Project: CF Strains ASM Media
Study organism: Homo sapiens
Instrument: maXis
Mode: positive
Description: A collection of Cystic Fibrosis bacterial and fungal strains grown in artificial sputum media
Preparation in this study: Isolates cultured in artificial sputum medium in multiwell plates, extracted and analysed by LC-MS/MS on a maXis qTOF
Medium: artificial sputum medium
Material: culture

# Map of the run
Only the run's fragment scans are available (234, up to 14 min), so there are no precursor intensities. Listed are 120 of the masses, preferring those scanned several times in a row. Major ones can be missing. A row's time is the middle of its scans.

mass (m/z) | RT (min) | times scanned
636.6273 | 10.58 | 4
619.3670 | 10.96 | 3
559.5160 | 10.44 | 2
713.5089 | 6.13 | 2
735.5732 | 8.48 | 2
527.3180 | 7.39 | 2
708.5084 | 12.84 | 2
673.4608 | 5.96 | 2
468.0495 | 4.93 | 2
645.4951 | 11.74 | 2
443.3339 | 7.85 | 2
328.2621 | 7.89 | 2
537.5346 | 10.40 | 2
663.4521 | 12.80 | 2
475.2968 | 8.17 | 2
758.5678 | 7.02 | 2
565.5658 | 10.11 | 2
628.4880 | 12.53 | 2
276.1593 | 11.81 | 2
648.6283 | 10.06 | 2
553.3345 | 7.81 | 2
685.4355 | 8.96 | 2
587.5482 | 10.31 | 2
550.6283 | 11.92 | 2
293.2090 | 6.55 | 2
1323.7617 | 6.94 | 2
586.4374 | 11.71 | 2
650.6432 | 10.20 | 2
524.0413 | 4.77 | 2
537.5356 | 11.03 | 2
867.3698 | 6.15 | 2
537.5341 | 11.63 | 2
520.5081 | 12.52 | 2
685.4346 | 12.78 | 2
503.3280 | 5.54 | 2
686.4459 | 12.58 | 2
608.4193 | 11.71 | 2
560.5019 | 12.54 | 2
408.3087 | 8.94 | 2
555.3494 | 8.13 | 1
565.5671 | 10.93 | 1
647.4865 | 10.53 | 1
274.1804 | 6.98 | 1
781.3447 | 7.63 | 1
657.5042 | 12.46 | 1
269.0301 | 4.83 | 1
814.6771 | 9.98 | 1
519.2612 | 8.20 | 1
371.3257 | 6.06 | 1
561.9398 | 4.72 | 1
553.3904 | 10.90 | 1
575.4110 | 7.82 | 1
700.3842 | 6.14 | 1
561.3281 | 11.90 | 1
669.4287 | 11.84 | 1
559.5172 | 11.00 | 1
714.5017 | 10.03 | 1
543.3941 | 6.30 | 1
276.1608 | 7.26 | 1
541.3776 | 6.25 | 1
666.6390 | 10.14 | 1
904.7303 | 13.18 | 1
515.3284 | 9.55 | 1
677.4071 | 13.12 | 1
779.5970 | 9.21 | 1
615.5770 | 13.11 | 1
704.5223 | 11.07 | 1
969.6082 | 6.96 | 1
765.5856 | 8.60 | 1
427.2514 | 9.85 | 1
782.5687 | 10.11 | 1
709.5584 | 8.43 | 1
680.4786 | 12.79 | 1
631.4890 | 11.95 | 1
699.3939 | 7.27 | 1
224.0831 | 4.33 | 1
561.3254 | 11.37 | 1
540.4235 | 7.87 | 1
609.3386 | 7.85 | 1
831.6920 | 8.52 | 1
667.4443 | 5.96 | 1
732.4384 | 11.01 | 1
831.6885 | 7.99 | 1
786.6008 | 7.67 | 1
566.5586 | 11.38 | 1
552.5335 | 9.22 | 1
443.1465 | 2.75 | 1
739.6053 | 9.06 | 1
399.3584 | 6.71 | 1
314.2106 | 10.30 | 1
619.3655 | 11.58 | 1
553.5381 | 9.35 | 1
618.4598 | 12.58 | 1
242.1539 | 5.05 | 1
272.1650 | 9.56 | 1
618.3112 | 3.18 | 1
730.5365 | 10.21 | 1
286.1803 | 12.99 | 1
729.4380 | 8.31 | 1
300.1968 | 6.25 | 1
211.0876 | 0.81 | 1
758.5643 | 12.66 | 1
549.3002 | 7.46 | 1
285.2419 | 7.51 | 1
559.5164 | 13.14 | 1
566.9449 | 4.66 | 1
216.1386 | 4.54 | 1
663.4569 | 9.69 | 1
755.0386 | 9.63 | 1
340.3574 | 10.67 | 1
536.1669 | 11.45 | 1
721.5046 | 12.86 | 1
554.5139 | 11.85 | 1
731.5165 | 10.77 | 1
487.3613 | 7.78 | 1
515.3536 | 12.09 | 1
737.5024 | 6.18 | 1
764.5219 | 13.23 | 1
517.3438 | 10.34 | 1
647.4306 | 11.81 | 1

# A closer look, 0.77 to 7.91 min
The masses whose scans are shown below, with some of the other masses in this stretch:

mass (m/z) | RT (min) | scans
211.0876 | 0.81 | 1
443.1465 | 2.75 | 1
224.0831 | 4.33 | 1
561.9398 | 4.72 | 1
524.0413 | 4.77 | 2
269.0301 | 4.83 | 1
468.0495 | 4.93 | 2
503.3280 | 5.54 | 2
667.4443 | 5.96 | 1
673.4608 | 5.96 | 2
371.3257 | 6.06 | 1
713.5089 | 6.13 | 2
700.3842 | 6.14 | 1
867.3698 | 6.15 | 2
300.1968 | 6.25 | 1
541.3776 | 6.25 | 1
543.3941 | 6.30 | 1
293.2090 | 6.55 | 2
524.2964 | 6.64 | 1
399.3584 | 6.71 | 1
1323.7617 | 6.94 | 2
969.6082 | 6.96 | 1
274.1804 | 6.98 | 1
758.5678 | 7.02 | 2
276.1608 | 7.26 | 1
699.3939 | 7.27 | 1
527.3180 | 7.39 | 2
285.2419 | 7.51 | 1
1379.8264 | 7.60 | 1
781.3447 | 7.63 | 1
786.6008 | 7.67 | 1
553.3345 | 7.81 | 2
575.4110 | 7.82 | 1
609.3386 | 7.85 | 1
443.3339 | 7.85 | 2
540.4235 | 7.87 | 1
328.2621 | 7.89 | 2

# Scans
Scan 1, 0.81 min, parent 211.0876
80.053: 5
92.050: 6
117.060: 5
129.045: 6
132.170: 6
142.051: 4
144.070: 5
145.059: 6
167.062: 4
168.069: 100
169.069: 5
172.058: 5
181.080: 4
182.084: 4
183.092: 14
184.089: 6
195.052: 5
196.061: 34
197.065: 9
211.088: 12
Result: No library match. Formula: undetermined. Precursor loses CO to 183.092. By mass alone: 92.050 C6H6N+.

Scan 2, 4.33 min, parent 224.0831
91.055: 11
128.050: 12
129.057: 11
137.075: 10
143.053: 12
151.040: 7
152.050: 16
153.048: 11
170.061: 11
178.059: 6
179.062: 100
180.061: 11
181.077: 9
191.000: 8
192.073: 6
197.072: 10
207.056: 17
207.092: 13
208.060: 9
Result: Composition C13H10N3O+; not identified further. This scan alone may not settle the call. Much of the strong signal is not assigned to this ion.

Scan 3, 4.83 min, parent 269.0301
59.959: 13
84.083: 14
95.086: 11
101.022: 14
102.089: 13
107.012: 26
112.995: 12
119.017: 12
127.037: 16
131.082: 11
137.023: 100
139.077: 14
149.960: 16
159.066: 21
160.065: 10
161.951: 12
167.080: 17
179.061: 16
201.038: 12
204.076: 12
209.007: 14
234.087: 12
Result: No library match. Formula: undetermined.

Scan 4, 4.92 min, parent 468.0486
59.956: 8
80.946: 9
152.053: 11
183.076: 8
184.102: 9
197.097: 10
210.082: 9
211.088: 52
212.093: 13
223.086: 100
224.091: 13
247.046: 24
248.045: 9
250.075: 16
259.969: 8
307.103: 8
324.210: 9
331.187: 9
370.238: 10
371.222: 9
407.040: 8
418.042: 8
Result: Best ion formula, uncertain: C23H16Cl2N3O4+. This scan alone may not settle the call.

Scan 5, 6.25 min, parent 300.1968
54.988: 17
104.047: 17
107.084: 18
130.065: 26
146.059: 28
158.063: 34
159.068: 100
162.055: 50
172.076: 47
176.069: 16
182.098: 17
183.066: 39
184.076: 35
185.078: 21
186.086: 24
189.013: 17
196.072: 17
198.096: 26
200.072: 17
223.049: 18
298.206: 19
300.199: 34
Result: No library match. Formula candidates: C19H26NO2+ 0.94. The first would be C19H25NO2 as [M+H]+. Assuming C19H26NO2+: assigned ions: 200.072 C12H10NO2+, 184.076 C12H10NO+, 182.098 C13H12N+, 172.076 C11H10NO+, 162.055 C9H8NO2+, 146.059 C9H8NO+, 130.065 C9H8N+.

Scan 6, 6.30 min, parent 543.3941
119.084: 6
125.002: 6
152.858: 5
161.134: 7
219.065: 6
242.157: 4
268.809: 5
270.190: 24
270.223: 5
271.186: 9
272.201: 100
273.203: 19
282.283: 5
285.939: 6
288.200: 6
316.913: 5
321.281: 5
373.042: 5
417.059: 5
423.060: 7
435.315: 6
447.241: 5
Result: Best ion formula, uncertain: C36H51N2O2+. This scan alone may not settle the call.
Peaks:
- 321.281 C21H37O2+
- 272.201 C18H26NO+
- 270.223 C19H28N+
- 119.084 C9H11+

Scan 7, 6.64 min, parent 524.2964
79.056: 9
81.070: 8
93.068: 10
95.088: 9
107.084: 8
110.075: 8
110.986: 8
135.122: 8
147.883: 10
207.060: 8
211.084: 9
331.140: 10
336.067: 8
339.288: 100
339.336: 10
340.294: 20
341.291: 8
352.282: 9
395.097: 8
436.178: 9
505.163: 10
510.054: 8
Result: Best ion formula, uncertain: C24H47NO9P+. Class: Glycerophospholipids.
Peaks:
- 352.282 C21H38NO3+
- 339.288 C21H39O3+
- 81.070 C6H9+

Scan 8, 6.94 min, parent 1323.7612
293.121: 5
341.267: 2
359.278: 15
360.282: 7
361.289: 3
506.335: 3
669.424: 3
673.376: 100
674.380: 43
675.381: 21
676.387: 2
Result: Best ion formula, uncertain: C64H116NaO26+. This ion alone may not settle the call. Much of the strong signal is not assigned to this ion.

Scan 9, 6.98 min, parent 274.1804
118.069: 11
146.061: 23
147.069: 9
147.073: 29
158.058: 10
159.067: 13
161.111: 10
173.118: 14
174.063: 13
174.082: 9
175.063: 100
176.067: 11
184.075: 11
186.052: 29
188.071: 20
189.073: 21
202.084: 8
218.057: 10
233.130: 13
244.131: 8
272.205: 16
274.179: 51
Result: Likely formula C17H23NO2 ([M+H]+, ion C17H24NO2+).

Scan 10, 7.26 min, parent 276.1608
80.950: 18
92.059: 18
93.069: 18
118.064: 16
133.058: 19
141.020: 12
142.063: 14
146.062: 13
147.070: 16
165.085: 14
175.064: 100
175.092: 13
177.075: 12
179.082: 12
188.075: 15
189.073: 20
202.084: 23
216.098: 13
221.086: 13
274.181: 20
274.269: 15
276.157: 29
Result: Best ion formula, uncertain: C16H22NO3+. Much of the strong signal is not assigned to this ion.

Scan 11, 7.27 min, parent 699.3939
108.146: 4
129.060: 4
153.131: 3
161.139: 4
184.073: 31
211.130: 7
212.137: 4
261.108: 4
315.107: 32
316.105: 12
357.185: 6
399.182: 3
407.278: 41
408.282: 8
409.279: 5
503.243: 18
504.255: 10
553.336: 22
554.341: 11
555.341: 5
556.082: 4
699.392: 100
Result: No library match. Formula: undetermined. Precursor loses C6H10O4 to 553.336. By mass alone: 161.139 C6H17N4O+.

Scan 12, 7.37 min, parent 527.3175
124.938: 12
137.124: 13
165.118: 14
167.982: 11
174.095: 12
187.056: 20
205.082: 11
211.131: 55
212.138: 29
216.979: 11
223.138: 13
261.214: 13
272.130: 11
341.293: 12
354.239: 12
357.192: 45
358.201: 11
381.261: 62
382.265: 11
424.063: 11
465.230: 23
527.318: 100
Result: [M+Na]+ of C26H48O9; a weak lead is Rha-C10-C10, CCCCCCCC(CC(=O)O)OC(=O)CC(CCCCCCC)OC1OC(C)C(O)C(O)C1O or something close to it.

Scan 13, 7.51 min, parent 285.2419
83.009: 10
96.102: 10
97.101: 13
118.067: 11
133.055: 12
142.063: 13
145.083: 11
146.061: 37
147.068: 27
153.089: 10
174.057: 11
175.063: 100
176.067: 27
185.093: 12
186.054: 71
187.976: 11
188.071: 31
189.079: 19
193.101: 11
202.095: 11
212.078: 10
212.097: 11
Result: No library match. Formula: undetermined. By mass alone: 97.101 C7H13+.

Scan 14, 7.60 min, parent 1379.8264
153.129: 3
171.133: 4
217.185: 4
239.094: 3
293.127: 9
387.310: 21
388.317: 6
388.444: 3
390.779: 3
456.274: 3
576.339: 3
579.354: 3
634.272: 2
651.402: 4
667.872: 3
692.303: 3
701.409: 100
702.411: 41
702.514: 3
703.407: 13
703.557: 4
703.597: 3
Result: Composition C68H124NaO26+; not identified further. This ion alone may not settle the call. Much of the strong signal is not assigned to this ion.

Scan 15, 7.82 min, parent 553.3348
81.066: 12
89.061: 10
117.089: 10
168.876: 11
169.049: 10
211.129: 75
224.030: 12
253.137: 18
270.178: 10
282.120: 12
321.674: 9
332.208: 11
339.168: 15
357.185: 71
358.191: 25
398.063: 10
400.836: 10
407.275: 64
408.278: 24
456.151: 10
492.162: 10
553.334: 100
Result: Composition C28H50NaO9+; not identified further. This scan alone may not settle the call.

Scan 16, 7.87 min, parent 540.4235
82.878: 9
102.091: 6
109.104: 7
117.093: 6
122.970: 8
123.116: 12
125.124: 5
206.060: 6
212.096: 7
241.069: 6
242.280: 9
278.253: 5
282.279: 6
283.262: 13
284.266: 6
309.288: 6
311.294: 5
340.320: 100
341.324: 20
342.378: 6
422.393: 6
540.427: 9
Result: Best ion formula, uncertain: C31H58NO6+. This scan alone may not settle the call.
Peaks:
- 540.427 precursor
- 340.320 C21H42NO2+
- 311.294 C20H39O2+
- 283.262 C18H35O2+
- 282.279 C18H36NO+
- 241.069 C11H13O6+
- 123.116 C9H15+
- 102.091 C5H12NO+

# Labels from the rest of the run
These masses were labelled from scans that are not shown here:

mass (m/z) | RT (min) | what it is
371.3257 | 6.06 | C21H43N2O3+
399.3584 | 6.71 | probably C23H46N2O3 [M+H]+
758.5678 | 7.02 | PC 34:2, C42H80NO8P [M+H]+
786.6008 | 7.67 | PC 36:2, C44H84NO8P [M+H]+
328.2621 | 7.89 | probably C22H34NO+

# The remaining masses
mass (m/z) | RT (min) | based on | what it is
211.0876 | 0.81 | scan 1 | not assigned
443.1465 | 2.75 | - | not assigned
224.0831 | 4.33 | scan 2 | probably C13H10N3O+ (the spectrum may be mixed)
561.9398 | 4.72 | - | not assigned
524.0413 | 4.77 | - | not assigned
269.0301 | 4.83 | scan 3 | not assigned
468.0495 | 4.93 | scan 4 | tentatively C23H16Cl2N3O4+
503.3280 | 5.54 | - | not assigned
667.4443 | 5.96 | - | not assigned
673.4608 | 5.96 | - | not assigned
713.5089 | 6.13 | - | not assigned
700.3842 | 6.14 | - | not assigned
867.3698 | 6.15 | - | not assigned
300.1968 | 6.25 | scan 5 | not assigned
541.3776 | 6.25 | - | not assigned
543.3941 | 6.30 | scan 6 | tentatively C36H51N2O2+
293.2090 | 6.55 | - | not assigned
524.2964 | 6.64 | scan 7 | tentatively C24H47NO9P+
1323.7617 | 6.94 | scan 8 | tentatively C64H116NaO26+ (the spectrum may be mixed)
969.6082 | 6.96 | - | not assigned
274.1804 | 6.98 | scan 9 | probably C17H23NO2 [M+H]+
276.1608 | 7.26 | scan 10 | tentatively C16H22NO3+ (the spectrum may be mixed)
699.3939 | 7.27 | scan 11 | not assigned
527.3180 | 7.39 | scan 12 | tentatively Rha-C10-C10 or an isomer, C26H48O9 [M+Na]+
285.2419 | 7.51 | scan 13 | not assigned
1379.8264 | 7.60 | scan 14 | probably C68H124NaO26+ (the spectrum may be mixed)
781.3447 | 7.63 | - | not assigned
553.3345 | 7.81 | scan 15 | probably C28H50NaO9+
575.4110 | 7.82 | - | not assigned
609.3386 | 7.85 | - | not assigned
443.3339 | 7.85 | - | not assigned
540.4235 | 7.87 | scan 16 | tentatively C31H58NO6+